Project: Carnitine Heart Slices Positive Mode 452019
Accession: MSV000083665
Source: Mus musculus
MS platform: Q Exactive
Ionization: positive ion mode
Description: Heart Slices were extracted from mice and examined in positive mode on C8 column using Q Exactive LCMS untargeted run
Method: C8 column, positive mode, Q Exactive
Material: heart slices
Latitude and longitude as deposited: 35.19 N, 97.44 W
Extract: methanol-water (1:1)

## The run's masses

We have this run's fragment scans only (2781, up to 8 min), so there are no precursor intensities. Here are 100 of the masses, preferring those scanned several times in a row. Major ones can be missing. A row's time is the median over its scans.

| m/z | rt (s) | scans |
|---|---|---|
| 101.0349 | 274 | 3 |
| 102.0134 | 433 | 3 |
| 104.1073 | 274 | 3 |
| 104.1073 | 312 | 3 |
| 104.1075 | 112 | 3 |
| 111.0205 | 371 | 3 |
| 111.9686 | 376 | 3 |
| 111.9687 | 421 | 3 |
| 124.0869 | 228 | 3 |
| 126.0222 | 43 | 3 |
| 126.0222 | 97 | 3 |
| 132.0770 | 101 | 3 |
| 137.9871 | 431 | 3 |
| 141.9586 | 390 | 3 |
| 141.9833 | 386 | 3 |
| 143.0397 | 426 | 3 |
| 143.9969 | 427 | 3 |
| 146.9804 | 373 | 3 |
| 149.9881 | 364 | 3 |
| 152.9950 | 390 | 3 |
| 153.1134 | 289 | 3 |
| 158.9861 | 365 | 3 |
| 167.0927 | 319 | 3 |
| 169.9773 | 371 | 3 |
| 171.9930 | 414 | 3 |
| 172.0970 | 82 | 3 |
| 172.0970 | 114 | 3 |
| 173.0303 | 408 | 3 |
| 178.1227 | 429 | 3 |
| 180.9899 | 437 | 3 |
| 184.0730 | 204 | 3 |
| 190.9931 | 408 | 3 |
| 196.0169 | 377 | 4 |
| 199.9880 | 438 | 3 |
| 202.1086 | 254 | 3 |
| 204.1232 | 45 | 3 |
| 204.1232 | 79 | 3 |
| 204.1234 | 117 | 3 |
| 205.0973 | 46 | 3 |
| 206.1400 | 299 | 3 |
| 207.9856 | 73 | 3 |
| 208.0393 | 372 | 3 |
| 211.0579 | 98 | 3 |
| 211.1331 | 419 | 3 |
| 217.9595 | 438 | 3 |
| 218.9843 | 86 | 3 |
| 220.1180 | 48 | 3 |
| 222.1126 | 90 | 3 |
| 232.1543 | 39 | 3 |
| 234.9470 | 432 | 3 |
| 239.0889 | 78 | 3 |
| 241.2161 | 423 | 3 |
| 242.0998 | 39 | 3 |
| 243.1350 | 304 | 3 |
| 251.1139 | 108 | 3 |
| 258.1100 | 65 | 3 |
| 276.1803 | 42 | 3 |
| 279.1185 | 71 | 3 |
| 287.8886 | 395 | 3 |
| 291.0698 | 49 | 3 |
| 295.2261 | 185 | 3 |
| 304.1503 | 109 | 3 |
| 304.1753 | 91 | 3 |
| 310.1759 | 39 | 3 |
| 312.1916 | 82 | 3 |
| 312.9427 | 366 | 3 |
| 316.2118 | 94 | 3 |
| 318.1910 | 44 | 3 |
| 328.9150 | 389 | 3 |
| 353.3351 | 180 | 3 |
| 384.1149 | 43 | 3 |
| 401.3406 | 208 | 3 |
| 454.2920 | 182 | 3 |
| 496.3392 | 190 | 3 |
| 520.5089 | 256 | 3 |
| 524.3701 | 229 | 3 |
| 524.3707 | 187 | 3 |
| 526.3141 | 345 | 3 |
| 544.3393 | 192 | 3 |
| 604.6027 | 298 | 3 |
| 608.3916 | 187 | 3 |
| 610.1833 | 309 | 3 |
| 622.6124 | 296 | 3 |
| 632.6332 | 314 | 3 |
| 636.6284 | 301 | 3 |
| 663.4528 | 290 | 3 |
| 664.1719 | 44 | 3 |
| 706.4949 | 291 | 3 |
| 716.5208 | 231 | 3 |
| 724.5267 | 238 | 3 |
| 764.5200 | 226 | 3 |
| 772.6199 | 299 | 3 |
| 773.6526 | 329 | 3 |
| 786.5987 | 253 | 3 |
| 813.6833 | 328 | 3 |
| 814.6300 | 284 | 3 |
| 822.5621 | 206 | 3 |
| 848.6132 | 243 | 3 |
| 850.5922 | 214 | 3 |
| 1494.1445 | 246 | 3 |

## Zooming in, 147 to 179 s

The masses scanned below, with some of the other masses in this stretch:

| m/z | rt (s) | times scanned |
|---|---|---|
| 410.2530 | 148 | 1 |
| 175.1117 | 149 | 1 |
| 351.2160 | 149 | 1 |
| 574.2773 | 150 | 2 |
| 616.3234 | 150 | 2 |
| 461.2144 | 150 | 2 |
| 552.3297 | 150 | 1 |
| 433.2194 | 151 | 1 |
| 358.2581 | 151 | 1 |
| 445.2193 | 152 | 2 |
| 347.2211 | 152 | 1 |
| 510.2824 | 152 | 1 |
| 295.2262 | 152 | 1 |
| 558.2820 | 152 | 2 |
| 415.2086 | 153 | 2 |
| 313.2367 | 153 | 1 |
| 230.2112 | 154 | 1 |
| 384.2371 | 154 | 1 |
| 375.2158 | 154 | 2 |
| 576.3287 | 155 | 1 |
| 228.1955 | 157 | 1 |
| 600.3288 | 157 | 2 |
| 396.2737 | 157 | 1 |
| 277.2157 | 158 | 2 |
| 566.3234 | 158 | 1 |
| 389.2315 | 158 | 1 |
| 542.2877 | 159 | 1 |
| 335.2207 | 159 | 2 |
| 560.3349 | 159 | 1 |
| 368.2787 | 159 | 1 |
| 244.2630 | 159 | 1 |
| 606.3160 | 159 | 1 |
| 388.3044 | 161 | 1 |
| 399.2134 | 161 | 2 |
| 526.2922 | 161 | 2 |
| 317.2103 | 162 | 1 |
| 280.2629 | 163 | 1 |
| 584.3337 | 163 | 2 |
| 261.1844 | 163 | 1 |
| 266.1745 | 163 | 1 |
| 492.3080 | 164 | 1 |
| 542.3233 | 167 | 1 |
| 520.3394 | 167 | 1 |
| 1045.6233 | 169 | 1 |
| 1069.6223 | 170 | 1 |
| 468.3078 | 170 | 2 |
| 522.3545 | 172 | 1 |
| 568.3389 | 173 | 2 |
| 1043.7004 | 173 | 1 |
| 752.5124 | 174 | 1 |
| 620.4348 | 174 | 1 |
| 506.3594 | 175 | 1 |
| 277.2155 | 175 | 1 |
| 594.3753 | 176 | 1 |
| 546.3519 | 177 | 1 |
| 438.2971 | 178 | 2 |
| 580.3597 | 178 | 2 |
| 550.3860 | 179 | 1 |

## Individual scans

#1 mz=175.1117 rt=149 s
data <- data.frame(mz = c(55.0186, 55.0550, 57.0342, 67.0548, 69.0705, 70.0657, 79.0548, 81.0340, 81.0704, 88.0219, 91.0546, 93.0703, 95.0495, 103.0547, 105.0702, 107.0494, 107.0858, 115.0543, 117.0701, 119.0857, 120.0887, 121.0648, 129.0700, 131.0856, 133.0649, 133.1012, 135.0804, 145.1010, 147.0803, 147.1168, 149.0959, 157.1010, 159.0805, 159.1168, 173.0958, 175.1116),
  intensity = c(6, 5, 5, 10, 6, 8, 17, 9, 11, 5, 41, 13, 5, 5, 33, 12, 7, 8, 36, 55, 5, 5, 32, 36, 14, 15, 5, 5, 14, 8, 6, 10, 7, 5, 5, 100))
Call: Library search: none. Formula: undetermined. Precursor loses C2H4 to 147.0803, C2H2O to 133.1012, C3H6 to 133.0649, C2H6O to 129.0700. By mass alone: 159.1168 C12H15+, 157.1010 C12H13+, 147.1168 C11H15+, 145.1010 C11H13+, 133.1012 C10H13+, 131.0856 C10H11+, 129.0700 C10H9+, 119.0857 C9H11+, 117.0701 C9H9+, 115.0543 C9H7+, 107.0858 C8H11+, 107.0494 C7H7O+, 105.0702 C8H9+, 103.0547 C8H7+, 95.0495 C6H7O+, 93.0703 C7H9+, 91.0546 C7H7+, 81.0704 C6H9+, 81.0340 C5H5O+, 79.0548 C6H7+, 69.0705 C5H9+, 67.0548 C5H7+, 57.0342 C3H5O+, 55.0550 C4H7+, 55.0186 C3H3O+.

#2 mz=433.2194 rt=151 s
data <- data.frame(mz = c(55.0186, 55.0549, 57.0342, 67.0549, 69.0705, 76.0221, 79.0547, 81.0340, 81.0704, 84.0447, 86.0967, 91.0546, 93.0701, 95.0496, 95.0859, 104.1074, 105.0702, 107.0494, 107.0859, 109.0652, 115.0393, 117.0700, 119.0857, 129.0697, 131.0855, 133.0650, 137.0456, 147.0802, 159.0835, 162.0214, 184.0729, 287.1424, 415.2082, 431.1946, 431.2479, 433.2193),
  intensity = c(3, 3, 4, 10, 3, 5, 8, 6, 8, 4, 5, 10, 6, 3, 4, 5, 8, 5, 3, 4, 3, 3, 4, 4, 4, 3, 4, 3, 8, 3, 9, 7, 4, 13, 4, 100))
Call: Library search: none. Formula: undetermined. By mass alone: 131.0855 C10H11+, 129.0697 C10H9+, 119.0857 C9H11+, 117.0700 C9H9+, 115.0393 C5H7O3+, 109.0652 C7H9O+, 107.0859 C8H11+, 107.0494 C7H7O+, 105.0702 C8H9+, 104.1074 C5H14NO+, 95.0859 C7H11+, 95.0496 C6H7O+, 93.0701 C7H9+, 91.0546 C7H7+, 86.0967 C5H12N+, 84.0447 C4H6NO+, 81.0704 C6H9+, 81.0340 C5H5O+, 79.0547 C6H7+, 69.0705 C5H9+, 67.0549 C5H7+, 57.0342 C3H5O+, 55.0549 C4H7+, 55.0186 C3H3O+.

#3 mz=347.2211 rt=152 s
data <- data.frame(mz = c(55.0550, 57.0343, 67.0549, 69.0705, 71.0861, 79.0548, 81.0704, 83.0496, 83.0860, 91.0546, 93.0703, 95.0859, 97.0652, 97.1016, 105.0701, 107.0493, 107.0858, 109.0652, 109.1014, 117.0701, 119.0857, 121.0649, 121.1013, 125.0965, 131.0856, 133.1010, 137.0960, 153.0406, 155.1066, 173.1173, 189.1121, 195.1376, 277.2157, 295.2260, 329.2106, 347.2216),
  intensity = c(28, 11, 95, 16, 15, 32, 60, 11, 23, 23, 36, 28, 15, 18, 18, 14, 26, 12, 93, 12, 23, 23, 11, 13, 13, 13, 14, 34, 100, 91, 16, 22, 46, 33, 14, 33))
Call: Best ion formula, uncertain: C19H32NaO4+. Estimated probability 0.70.
Peak assignments:
  m/z 55.0550 C4H7+
  m/z 57.0343 C3H5O+
  m/z 67.0549 C5H7+
  m/z 69.0705 C5H9+
  m/z 71.0861 C5H11+
  m/z 79.0548 C6H7+
  m/z 81.0704 C6H9+
  m/z 83.0496 C5H7O+
  m/z 83.0860 C6H11+
  m/z 91.0546 C7H7+
  m/z 93.0703 C7H9+
  m/z 95.0859 C7H11+
  m/z 97.0652 C6H9O+
  m/z 97.1016 C7H13+
  m/z 105.0701 C8H9+
  m/z 107.0493 C7H7O+
  m/z 107.0858 C8H11+
  m/z 109.0652 C7H9O+
  m/z 109.1014 C8H13+
  m/z 117.0701 C9H9+
  m/z 119.0857 C9H11+
  m/z 121.0649 C8H9O+
  m/z 121.1013 C9H13+
  m/z 125.0965 C8H13O+
  m/z 131.0856 C10H11+
  m/z 133.1010 C10H13+
  m/z 137.0960 C9H13O+
  m/z 155.1066 C9H15O2+
  m/z 173.1173 C9H17O3+
  m/z 189.1121 C9H17O4+
  m/z 195.1376 C12H19O2+
  m/z 329.2106 C19H30NaO3+
  m/z 347.2216 C19H32NaO4+ (precursor)

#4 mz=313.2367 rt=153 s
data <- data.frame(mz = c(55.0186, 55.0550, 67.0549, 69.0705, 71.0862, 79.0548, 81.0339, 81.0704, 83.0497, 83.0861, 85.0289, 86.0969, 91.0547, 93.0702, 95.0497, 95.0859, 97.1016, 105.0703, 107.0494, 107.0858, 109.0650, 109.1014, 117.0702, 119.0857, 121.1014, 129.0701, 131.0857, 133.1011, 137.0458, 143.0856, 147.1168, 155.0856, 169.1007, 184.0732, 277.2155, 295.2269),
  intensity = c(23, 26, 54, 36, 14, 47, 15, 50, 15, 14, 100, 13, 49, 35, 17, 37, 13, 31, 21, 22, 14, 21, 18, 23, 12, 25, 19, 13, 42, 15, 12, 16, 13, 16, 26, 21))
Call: Best formula C18H32O4 as [M+H]+; not identified further.
Peak assignments:
  m/z 55.0186 C3H3O+
  m/z 55.0550 C4H7+
  m/z 67.0549 C5H7+
  m/z 69.0705 C5H9+
  m/z 71.0862 C5H11+
  m/z 79.0548 C6H7+
  m/z 81.0339 C5H5O+
  m/z 81.0704 C6H9+
  m/z 83.0497 C5H7O+
  m/z 83.0861 C6H11+
  m/z 85.0289 C4H5O2+
  m/z 91.0547 C7H7+
  m/z 93.0702 C7H9+
  m/z 95.0497 C6H7O+
  m/z 95.0859 C7H11+
  m/z 97.1016 C7H13+
  m/z 105.0703 C8H9+
  m/z 107.0494 C7H7O+
  m/z 107.0858 C8H11+
  m/z 109.0650 C7H9O+
  m/z 109.1014 C8H13+
  m/z 117.0702 C9H9+
  m/z 119.0857 C9H11+
  m/z 121.1014 C9H13+
  m/z 129.0701 C10H9+
  m/z 131.0857 C10H11+
  m/z 133.1011 C10H13+
  m/z 143.0856 C11H11+
  m/z 147.1168 C11H15+
  m/z 155.0856 C12H11+
  m/z 295.2269 C18H31O3+

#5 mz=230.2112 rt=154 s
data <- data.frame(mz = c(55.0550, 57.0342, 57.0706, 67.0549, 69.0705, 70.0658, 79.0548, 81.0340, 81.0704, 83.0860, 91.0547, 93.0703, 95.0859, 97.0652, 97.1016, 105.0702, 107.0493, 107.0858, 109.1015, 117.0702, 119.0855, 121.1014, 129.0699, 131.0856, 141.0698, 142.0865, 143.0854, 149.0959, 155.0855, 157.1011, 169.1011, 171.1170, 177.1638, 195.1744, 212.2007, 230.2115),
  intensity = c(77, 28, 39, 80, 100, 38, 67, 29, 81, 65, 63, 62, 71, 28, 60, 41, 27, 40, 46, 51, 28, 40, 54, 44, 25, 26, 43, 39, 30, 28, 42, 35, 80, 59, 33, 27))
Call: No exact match. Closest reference: Amafolone, CC12CCC3C(CCC4CC(N)C(O)CC43C)C1CCC2=O ([M+H]+ 306.2428), shifted by -76.0313 (-C6H4). (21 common, 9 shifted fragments) Formula C13H27NO2, [M+H]+. The scaffold is a hypothesis.
Peak assignments:
  m/z 55.0550 C4H7+
  m/z 57.0342 C3H5O+
  m/z 57.0706 C4H9+
  m/z 67.0549 C5H7+
  m/z 69.0705 C5H9+
  m/z 70.0658 C4H8N+
  m/z 79.0548 C6H7+
  m/z 81.0704 C6H9+
  m/z 83.0860 C6H11+
  m/z 91.0547 C7H7+
  m/z 93.0703 C7H9+
  m/z 95.0859 C7H11+
  m/z 97.0652 C6H9O+
  m/z 105.0702 C8H9+
  m/z 107.0858 C8H11+
  m/z 109.1015 C8H13+
  m/z 119.0855 C9H11+
  m/z 121.1014 C9H13+
  m/z 177.1638 C13H21+
  m/z 195.1744 C13H23O+
  m/z 212.2007 C13H26NO+
  m/z 230.2115 C13H28NO2+ (precursor)

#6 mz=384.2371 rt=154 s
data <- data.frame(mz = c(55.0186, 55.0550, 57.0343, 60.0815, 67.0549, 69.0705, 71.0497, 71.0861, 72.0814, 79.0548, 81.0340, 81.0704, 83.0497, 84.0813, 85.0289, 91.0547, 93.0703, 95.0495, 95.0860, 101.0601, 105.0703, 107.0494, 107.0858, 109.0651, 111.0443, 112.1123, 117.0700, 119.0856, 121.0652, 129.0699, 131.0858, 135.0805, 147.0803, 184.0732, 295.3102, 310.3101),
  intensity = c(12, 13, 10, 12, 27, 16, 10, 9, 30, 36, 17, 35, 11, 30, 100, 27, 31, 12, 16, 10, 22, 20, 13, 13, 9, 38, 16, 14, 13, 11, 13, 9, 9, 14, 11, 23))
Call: Level 3: CAR 13:3;O2 | C20H33NO6 | [M+H]+.
Peak assignments:
  m/z 55.0186 C3H3O+
  m/z 55.0550 C4H7+
  m/z 57.0343 C3H5O+
  m/z 60.0815 C3H10N+
  m/z 67.0549 C5H7+
  m/z 69.0705 C5H9+
  m/z 71.0497 C4H7O+
  m/z 71.0861 C5H11+
  m/z 72.0814 C4H10N+
  m/z 79.0548 C6H7+
  m/z 81.0340 C5H5O+
  m/z 81.0704 C6H9+
  m/z 83.0497 C5H7O+
  m/z 84.0813 C5H10N+
  m/z 85.0289 C4H5O2+
  m/z 91.0547 C7H7+
  m/z 93.0703 C7H9+
  m/z 95.0495 C6H7O+
  m/z 95.0860 C7H11+
  m/z 101.0601 C5H9O2+
  m/z 105.0703 C8H9+
  m/z 107.0494 C7H7O+
  m/z 107.0858 C8H11+
  m/z 109.0651 C7H9O+
  m/z 111.0443 C6H7O2+
  m/z 112.1123 C7H14N+
  m/z 117.0700 C9H9+
  m/z 119.0856 C9H11+
  m/z 121.0652 C8H9O+
  m/z 129.0699 C10H9+
  m/z 131.0858 C10H11+
  m/z 135.0805 C9H11O+
  m/z 147.0803 C10H11O+

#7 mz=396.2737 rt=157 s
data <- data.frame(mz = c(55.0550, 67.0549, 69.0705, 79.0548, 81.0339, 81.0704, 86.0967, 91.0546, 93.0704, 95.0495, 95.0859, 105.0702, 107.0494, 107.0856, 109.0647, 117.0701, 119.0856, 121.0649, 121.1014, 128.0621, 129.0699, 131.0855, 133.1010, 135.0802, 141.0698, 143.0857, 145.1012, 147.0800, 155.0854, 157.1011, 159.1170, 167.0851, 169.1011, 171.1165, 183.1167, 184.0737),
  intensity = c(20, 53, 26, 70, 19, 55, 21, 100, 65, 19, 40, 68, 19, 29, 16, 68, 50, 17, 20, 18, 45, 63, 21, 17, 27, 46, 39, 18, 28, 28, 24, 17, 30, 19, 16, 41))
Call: Formula only (level 4): ion C22H38NO5+; adduct uncertain.
Peak assignments:
  m/z 55.0550 C4H7+
  m/z 67.0549 C5H7+
  m/z 69.0705 C5H9+
  m/z 79.0548 C6H7+
  m/z 81.0339 C5H5O+
  m/z 81.0704 C6H9+
  m/z 91.0546 C7H7+
  m/z 93.0704 C7H9+
  m/z 95.0495 C6H7O+
  m/z 95.0859 C7H11+
  m/z 105.0702 C8H9+
  m/z 107.0494 C7H7O+
  m/z 107.0856 C8H11+
  m/z 109.0647 C7H9O+
  m/z 117.0701 C9H9+
  m/z 119.0856 C9H11+
  m/z 121.0649 C8H9O+
  m/z 121.1014 C9H13+
  m/z 128.0621 C10H8+•
  m/z 129.0699 C10H9+
  m/z 131.0855 C10H11+
  m/z 133.1010 C10H13+
  m/z 135.0802 C9H11O+
  m/z 141.0698 C11H9+
  m/z 143.0857 C11H11+
  m/z 145.1012 C11H13+
  m/z 147.0800 C10H11O+
  m/z 155.0854 C12H11+
  m/z 157.1011 C12H13+
  m/z 159.1170 C12H15+
  m/z 167.0851 C13H11+
  m/z 169.1011 C13H13+
  m/z 171.1165 C13H15+
  m/z 183.1167 C14H15+

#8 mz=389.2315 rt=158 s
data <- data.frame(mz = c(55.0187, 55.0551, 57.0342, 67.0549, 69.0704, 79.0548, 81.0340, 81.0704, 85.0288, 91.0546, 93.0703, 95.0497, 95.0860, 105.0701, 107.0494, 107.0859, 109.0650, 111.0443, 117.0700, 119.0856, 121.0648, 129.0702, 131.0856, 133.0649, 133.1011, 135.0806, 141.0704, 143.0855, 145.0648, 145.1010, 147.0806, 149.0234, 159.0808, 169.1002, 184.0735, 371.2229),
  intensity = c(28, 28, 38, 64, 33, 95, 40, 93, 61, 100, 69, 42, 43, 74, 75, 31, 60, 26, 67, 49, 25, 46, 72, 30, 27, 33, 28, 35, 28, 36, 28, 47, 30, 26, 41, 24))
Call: Formula only (level 4): ion C23H33O5+; adduct uncertain.
Peak assignments:
  m/z 55.0187 C3H3O+
  m/z 55.0551 C4H7+
  m/z 57.0342 C3H5O+
  m/z 67.0549 C5H7+
  m/z 69.0704 C5H9+
  m/z 79.0548 C6H7+
  m/z 81.0340 C5H5O+
  m/z 81.0704 C6H9+
  m/z 85.0288 C4H5O2+
  m/z 91.0546 C7H7+
  m/z 93.0703 C7H9+
  m/z 95.0497 C6H7O+
  m/z 95.0860 C7H11+
  m/z 105.0701 C8H9+
  m/z 107.0494 C7H7O+
  m/z 107.0859 C8H11+
  m/z 109.0650 C7H9O+
  m/z 111.0443 C6H7O2+
  m/z 117.0700 C9H9+
  m/z 119.0856 C9H11+
  m/z 121.0648 C8H9O+
  m/z 129.0702 C10H9+
  m/z 131.0856 C10H11+
  m/z 133.0649 C9H9O+
  m/z 133.1011 C10H13+
  m/z 135.0806 C9H11O+
  m/z 141.0704 C11H9+
  m/z 143.0855 C11H11+
  m/z 145.0648 C10H9O+
  m/z 145.1010 C11H13+
  m/z 147.0806 C10H11O+
  m/z 149.0234 C8H5O3+
  m/z 159.0808 C11H11O+
  m/z 371.2229 C23H31O4+

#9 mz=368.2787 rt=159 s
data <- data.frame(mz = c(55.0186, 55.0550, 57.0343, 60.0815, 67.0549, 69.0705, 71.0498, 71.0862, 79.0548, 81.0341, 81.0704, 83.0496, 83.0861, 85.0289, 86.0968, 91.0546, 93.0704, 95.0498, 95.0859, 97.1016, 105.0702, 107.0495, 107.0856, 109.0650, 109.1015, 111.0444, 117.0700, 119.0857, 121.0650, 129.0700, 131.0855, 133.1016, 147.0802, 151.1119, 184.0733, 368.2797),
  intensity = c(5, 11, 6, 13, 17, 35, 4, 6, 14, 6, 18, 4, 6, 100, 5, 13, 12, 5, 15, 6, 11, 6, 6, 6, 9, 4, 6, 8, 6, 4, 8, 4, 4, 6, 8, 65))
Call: Ion formula C21H38NO4+; adduct and structure open. Estimated probability 1.00. Class: Fatty Acyls.
Peak assignments:
  m/z 55.0186 C3H3O+
  m/z 55.0550 C4H7+
  m/z 57.0343 C3H5O+
  m/z 60.0815 C3H10N+
  m/z 67.0549 C5H7+
  m/z 69.0705 C5H9+
  m/z 71.0498 C4H7O+
  m/z 71.0862 C5H11+
  m/z 79.0548 C6H7+
  m/z 81.0341 C5H5O+
  m/z 81.0704 C6H9+
  m/z 83.0496 C5H7O+
  m/z 83.0861 C6H11+
  m/z 85.0289 C4H5O2+
  m/z 86.0968 C5H12N+
  m/z 91.0546 C7H7+
  m/z 93.0704 C7H9+
  m/z 95.0498 C6H7O+
  m/z 95.0859 C7H11+
  m/z 97.1016 C7H13+
  m/z 105.0702 C8H9+
  m/z 107.0495 C7H7O+
  m/z 107.0856 C8H11+
  m/z 109.0650 C7H9O+
  m/z 109.1015 C8H13+
  m/z 111.0444 C6H7O2+
  m/z 117.0700 C9H9+
  m/z 119.0857 C9H11+
  m/z 121.0650 C8H9O+
  m/z 129.0700 C10H9+
  m/z 131.0855 C10H11+
  m/z 133.1016 C10H13+
  m/z 147.0802 C10H11O+
  m/z 151.1119 C10H15O+
  m/z 368.2797 C21H38NO4+ (precursor)

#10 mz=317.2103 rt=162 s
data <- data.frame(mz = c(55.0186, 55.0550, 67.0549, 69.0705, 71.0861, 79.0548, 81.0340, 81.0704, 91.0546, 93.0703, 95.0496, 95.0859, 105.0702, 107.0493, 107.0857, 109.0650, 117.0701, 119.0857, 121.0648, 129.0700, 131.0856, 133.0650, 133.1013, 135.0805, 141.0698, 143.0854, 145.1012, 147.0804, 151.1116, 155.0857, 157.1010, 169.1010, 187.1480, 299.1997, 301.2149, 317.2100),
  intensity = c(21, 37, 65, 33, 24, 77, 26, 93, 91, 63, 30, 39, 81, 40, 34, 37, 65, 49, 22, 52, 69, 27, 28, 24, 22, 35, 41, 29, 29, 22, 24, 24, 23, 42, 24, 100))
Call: Tentative: 7-ethenyl-1,4a,7-trimethyl-6-oxo-2,3,4,8,8a,9,10,10a-octahydrophenanthrene-1-carboxylic acid (C20H28O3, [M+H]+), C=CC1(C)CC2CCC3C(C)(C(=O)O)CCCC3(C)C2=CC1=O, or a close isomer. Ambiguous: 9-hydroxy-1,4a-dimethyl-7-propan-2-yl-2,3,4,9,10,10a-hexahydrophenanthrene-1-carboxylic acid (CC(C)c1ccc2c(c1)C(O)CC1C(C)(C(=O)O)CCCC21C) fits too. Compound class: Lipids and lipid-like molecules > Prenol lipids.
Peak assignments:
  m/z 55.0186 C3H3O+
  m/z 55.0550 C4H7+
  m/z 67.0549 C5H7+
  m/z 69.0705 C5H9+
  m/z 79.0548 C6H7+
  m/z 81.0704 C6H9+
  m/z 91.0546 C7H7+
  m/z 93.0703 C7H9+
  m/z 95.0496 C6H7O+
  m/z 95.0859 C7H11+
  m/z 105.0702 C8H9+
  m/z 107.0493 C7H7O+
  m/z 107.0857 C8H11+
  m/z 109.0650 C7H9O+
  m/z 117.0701 C9H9+
  m/z 119.0857 C9H11+
  m/z 121.0648 C8H9O+
  m/z 129.0700 C10H9+
  m/z 131.0856 C10H11+
  m/z 133.1013 C10H13+
  m/z 135.0805 C9H11O+
  m/z 143.0854 C11H11+
  m/z 145.1012 C11H13+
  m/z 147.0804 C10H11O+
  m/z 155.0857 C12H11+
  m/z 157.1010 C12H13+
  m/z 169.1010 C13H13+
  m/z 317.2100 C20H29O3+ (precursor)

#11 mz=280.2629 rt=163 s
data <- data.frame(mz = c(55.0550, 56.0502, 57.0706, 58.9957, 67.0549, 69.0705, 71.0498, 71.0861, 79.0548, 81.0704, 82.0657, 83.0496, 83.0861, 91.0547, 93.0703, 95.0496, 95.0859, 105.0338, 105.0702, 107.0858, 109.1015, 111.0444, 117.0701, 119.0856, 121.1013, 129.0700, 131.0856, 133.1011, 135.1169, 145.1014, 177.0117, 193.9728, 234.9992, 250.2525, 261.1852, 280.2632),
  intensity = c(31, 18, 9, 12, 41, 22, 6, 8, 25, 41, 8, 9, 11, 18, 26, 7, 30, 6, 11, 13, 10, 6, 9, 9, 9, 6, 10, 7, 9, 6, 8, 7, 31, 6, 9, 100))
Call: Tentatively the lipid SPB 18:2;O2 (C18H35NO2, [M+H-H2O]+). Estimated probability 0.64.
Peak assignments:
  m/z 55.0550 C4H7+
  m/z 56.0502 C3H6N+
  m/z 57.0706 C4H9+
  m/z 67.0549 C5H7+
  m/z 69.0705 C5H9+
  m/z 71.0498 C4H7O+
  m/z 71.0861 C5H11+
  m/z 79.0548 C6H7+
  m/z 81.0704 C6H9+
  m/z 82.0657 C5H8N+
  m/z 83.0496 C5H7O+
  m/z 83.0861 C6H11+
  m/z 91.0547 C7H7+
  m/z 93.0703 C7H9+
  m/z 95.0496 C6H7O+
  m/z 95.0859 C7H11+
  m/z 105.0702 C8H9+
  m/z 107.0858 C8H11+
  m/z 109.1015 C8H13+
  m/z 117.0701 C9H9+
  m/z 119.0856 C9H11+
  m/z 121.1013 C9H13+
  m/z 131.0856 C10H11+
  m/z 133.1011 C10H13+
  m/z 135.1169 C10H15+
  m/z 145.1014 C11H13+
  m/z 250.2525 C17H32N+
  m/z 280.2632 C18H34NO+ (precursor)

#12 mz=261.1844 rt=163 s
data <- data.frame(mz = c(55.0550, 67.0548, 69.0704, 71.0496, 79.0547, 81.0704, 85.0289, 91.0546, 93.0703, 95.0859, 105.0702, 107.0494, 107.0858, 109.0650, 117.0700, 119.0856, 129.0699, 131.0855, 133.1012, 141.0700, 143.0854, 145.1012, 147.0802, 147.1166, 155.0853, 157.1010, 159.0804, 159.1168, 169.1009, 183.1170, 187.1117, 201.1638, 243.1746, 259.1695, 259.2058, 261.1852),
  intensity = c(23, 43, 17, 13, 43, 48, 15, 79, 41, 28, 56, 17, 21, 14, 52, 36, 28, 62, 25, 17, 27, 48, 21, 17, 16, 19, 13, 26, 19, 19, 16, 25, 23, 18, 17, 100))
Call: Ion formula C17H25O2+; adduct and structure open. Estimated probability 0.99.
Peak assignments:
  m/z 55.0550 C4H7+
  m/z 67.0548 C5H7+
  m/z 69.0704 C5H9+
  m/z 71.0496 C4H7O+
  m/z 79.0547 C6H7+
  m/z 81.0704 C6H9+
  m/z 85.0289 C4H5O2+
  m/z 91.0546 C7H7+
  m/z 93.0703 C7H9+
  m/z 95.0859 C7H11+
  m/z 105.0702 C8H9+
  m/z 107.0494 C7H7O+
  m/z 107.0858 C8H11+
  m/z 109.0650 C7H9O+
  m/z 117.0700 C9H9+
  m/z 119.0856 C9H11+
  m/z 129.0699 C10H9+
  m/z 131.0855 C10H11+
  m/z 133.1012 C10H13+
  m/z 141.0700 C11H9+
  m/z 143.0854 C11H11+
  m/z 145.1012 C11H13+
  m/z 147.0802 C10H11O+
  m/z 147.1166 C11H15+
  m/z 157.1010 C12H13+
  m/z 159.0804 C11H11O+
  m/z 159.1168 C12H15+
  m/z 183.1170 C14H15+
  m/z 187.1117 C13H15O+
  m/z 201.1638 C15H21+
  m/z 243.1746 C17H23O+
  m/z 261.1852 C17H25O2+ (precursor)

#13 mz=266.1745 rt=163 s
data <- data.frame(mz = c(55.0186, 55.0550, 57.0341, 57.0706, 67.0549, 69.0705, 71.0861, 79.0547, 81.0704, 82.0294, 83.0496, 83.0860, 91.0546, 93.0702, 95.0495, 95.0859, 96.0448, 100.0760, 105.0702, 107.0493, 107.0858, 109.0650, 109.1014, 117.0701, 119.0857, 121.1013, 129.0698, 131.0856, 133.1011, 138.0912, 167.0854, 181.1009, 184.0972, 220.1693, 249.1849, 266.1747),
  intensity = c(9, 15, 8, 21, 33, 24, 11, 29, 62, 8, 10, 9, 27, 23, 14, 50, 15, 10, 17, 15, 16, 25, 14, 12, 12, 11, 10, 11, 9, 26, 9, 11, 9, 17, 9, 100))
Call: Ion formula C15H24NO3+; adduct and structure open. Estimated probability 1.00.
Peak assignments:
  m/z 55.0186 C3H3O+
  m/z 55.0550 C4H7+
  m/z 57.0341 C3H5O+
  m/z 57.0706 C4H9+
  m/z 67.0549 C5H7+
  m/z 69.0705 C5H9+
  m/z 71.0861 C5H11+
  m/z 79.0547 C6H7+
  m/z 81.0704 C6H9+
  m/z 83.0496 C5H7O+
  m/z 83.0860 C6H11+
  m/z 91.0546 C7H7+
  m/z 93.0702 C7H9+
  m/z 95.0495 C6H7O+
  m/z 95.0859 C7H11+
  m/z 105.0702 C8H9+
  m/z 107.0493 C7H7O+
  m/z 107.0858 C8H11+
  m/z 109.0650 C7H9O+
  m/z 109.1014 C8H13+
  m/z 117.0701 C9H9+
  m/z 119.0857 C9H11+
  m/z 121.1013 C9H13+
  m/z 129.0698 C10H9+
  m/z 131.0856 C10H11+
  m/z 133.1011 C10H13+
  m/z 167.0854 C13H11+
  m/z 181.1009 C14H13+
  m/z 184.0972 C9H14NO3+
  m/z 220.1693 C14H22NO+
  m/z 266.1747 C15H24NO3+ (precursor)

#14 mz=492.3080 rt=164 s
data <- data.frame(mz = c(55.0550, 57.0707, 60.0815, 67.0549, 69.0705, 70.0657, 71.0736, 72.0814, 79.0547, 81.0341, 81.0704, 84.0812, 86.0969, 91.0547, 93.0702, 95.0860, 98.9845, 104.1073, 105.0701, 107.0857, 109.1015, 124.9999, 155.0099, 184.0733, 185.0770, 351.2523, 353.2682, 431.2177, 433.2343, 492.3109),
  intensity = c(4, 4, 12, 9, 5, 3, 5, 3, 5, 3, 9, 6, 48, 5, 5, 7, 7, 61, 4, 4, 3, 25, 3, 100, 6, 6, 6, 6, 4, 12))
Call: Tentatively the lipid LPC 16:2 (C24H46NO7P, [M+H]+). Estimated probability 0.62.
Peak assignments:
  m/z 60.0815 C3H10N+
  m/z 67.0549 C5H7+
  m/z 69.0705 C5H9+
  m/z 79.0547 C6H7+
  m/z 81.0704 C6H9+
  m/z 84.0812 C5H10N+
  m/z 86.0969 C5H12N+
  m/z 91.0547 C7H7+
  m/z 93.0702 C7H9+
  m/z 95.0860 C7H11+
  m/z 98.9845 H4O4P+
  m/z 104.1073 C5H14NO+
  m/z 124.9999 C2H6O4P+
  m/z 351.2523 C21H35O4+
  m/z 353.2682 C21H37O4+
  m/z 492.3109 C24H47NO7P+ (precursor)

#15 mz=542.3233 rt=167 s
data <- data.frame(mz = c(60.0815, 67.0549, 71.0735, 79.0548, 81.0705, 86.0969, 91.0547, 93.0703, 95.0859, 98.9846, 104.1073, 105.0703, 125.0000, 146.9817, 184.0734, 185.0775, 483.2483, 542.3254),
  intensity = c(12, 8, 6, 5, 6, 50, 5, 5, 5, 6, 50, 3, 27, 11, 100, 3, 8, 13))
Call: Ion formula C26H50NNaO7P+; adduct and structure open. Another ion of the same compound would help confirm this. Estimated probability 0.96.
Peak assignments:
  m/z 60.0815 C3H10N+
  m/z 67.0549 C5H7+
  m/z 79.0548 C6H7+
  m/z 81.0705 C6H9+
  m/z 86.0969 C5H12N+
  m/z 91.0547 C7H7+
  m/z 93.0703 C7H9+
  m/z 95.0859 C7H11+
  m/z 104.1073 C5H14NO+
  m/z 146.9817 C2H5NaO4P+
  m/z 483.2483 C23H41NaO7P+
  m/z 542.3254 C26H50NNaO7P+ (precursor)

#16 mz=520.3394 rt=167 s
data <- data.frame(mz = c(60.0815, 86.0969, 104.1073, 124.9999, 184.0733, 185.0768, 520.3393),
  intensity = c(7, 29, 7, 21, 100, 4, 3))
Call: lysophosphatidylcholine; LPC 18:2; C26H50NO7P; [M+H]+.
Peak assignments:
  m/z 60.0815 C3H10N+
  m/z 86.0969 C5H12N+
  m/z 104.1073 C5H14NO+
  m/z 124.9999 C2H6O4P+
  m/z 520.3393 C26H51NO7P+ (precursor)

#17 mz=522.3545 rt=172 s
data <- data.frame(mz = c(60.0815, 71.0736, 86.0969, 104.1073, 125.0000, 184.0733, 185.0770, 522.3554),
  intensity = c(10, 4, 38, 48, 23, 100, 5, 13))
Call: LPC 18:1, C26H52NO7P, [M+H]+; lysophosphatidylcholine by its class-specific fragments.
Peak assignments:
  m/z 60.0815 C3H10N+
  m/z 86.0969 C5H12N+
  m/z 104.1073 C5H14NO+
  m/z 125.0000 C2H6O4P+
  m/z 522.3554 C26H53NO7P+ (precursor)

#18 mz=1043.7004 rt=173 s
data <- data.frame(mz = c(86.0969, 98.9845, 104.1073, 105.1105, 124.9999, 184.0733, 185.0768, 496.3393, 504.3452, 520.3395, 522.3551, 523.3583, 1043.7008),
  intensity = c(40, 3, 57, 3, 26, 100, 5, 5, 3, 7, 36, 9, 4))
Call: Appears at about the same time as scan 17, and the two masses fit one molecule, C26H52NO7P, as [M+H]+ there and [2M+H]+ here. The ion is then C52H105N2O14P2+.
Peak assignments:
  m/z 86.0969 C5H12N+
  m/z 104.1073 C5H14NO+
  m/z 124.9999 C2H6O4P+
  m/z 1043.7008 C52H105N2O14P2+ (precursor)

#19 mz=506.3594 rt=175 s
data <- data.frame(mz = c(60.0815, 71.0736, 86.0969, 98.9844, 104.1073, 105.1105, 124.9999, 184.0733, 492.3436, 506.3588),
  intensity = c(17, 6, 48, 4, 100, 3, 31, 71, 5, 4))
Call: Ion C26H53NO6P+, likely [M+H]+ of C26H52NO6P; structure open. Estimated probability 0.93. Class: Glycerophospholipids.
Peak assignments:
  m/z 60.0815 C3H10N+
  m/z 86.0969 C5H12N+
  m/z 98.9844 H4O4P+
  m/z 104.1073 C5H14NO+
  m/z 124.9999 C2H6O4P+
  m/z 506.3588 C26H53NO6P+ (precursor)

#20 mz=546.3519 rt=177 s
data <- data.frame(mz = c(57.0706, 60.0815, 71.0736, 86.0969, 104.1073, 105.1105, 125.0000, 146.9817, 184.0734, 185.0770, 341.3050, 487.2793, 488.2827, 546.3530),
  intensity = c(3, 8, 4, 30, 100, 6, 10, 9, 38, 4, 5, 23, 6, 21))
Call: Tentative: LPC 18:0 (C26H54NO7P, [M+Na]+). Belongs to lysophosphatidylcholine.
Peak assignments:
  m/z 57.0706 C4H9+
  m/z 60.0815 C3H10N+
  m/z 86.0969 C5H12N+
  m/z 104.1073 C5H14NO+
  m/z 146.9817 C2H5NaO4P+
  m/z 341.3050 C21H41O3+
  m/z 487.2793 C23H45NaO7P+
  m/z 546.3530 C26H54NNaO7P+ (precursor)

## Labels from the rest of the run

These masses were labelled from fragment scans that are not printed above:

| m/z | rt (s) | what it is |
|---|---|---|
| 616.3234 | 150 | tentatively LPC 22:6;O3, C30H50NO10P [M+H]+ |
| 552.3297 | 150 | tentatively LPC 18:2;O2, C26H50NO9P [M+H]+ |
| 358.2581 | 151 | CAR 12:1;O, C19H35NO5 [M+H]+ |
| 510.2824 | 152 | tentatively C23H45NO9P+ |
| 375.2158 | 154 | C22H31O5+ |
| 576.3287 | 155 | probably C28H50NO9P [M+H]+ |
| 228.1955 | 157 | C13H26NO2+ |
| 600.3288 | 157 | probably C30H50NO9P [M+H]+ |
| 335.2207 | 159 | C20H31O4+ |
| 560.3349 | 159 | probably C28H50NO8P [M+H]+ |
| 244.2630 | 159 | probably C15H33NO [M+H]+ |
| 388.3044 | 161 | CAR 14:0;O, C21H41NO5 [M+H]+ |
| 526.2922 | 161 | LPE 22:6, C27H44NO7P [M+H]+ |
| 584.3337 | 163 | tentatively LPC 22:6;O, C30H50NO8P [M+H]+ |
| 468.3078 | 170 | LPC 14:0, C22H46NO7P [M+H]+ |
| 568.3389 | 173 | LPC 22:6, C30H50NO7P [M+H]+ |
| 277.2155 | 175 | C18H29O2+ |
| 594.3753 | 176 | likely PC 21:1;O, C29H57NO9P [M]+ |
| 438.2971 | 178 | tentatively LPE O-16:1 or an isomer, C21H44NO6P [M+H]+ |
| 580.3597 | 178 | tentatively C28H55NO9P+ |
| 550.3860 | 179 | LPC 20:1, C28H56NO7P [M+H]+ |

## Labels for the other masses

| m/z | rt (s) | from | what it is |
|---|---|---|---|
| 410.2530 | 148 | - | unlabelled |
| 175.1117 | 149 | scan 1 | unlabelled |
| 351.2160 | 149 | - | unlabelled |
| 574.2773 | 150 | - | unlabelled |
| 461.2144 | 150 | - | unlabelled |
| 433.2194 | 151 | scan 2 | unlabelled |
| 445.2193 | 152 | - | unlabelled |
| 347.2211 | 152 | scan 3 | tentatively C19H32NaO4+ |
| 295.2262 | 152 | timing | probably [M+H-H2O]+ of the molecule that gives 313.2367 (C18H32O4) |
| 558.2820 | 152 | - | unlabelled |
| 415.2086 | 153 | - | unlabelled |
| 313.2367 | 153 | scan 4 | probably C18H32O4 [M+H]+ |
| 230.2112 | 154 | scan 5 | probably C13H27NO2 [M+H]+ |
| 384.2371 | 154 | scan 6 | CAR 13:3;O2, C20H33NO6 [M+H]+ |
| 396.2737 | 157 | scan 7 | C22H38NO5+ |
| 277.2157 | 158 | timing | probably [M+H-2H2O]+ of the molecule that gives 313.2367 (C18H32O4) |
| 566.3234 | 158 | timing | probably [M+H-H2O]+ of the molecule that gives 584.3337 (tentatively LPC 22:6;O) |
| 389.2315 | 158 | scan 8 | C23H33O5+ |
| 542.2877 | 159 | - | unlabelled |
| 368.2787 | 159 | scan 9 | C21H38NO4+ |
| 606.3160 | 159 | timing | probably [M+Na]+ of the molecule that gives 584.3337 (tentatively LPC 22:6;O) |
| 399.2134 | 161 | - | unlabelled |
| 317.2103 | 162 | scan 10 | tentatively 7-ethenyl-1,4a,7-trimethyl-6-oxo-2,3,4,8,8a,9,10,10a-octahydrophenanthrene-1-carboxylic acid or an isomer, C20H28O3 [M+H]+ |
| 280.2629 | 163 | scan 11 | tentatively SPB 18:2;O2, C18H35NO2 [M+H-H2O]+ |
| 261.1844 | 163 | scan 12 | C17H25O2+ |
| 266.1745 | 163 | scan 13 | C15H24NO3+ |
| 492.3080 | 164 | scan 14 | tentatively LPC 16:2, C24H46NO7P [M+H]+ |
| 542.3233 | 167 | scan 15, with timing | probably [M+Na]+ of the molecule that gives 520.3394 (LPC 18:2) |
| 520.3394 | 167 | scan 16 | LPC 18:2, C26H50NO7P [M+H]+ |
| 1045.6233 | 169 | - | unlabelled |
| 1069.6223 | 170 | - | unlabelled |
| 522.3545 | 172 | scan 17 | LPC 18:1, C26H52NO7P [M+H]+ |
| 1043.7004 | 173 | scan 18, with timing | probably [2M+H]+ of the molecule that gives 522.3545 (LPC 18:1) |
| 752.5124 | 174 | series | probably a PEG-type polymer or detergent, one of a series with steps of C2H4O |
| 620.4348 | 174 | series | probably a PEG-type polymer or detergent, one of a series with steps of C2H4O |
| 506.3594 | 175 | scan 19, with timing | probably [M+H-H2O]+ of the molecule that gives 546.3519 (tentatively LPC 18:0 or an isomer) |
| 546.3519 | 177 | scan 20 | tentatively LPC 18:0 or an isomer, C26H54NO7P [M+Na]+ |

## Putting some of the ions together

- At 153 s, 3 masses probably come from one molecule, C18H32O4: 313.2367 [M+H]+, 295.2262 [M+H-H2O]+ and 277.2157 [M+H-2H2O]+.
- At 163 s, 3 masses probably come from one molecule, tentatively LPC 22:6;O (C30H50NO8P): 584.3337 [M+H]+, 606.3160 [M+Na]+ and 566.3234 [M+H-H2O]+.
- At 167 s, 2 masses probably come from one molecule, LPC 18:2 (C26H50NO7P): 520.3394 [M+H]+ and 542.3233 [M+Na]+.
- At 172 s, 2 masses probably come from one molecule, LPC 18:1 (C26H52NO7P): 522.3545 [M+H]+ and 1043.7004 [2M+H]+.
- At 177 s, 2 masses probably come from one molecule, tentatively LPC 18:0 or an isomer (C26H54NO7P): 546.3519 [M+Na]+ and 506.3594 [M+H-H2O]+.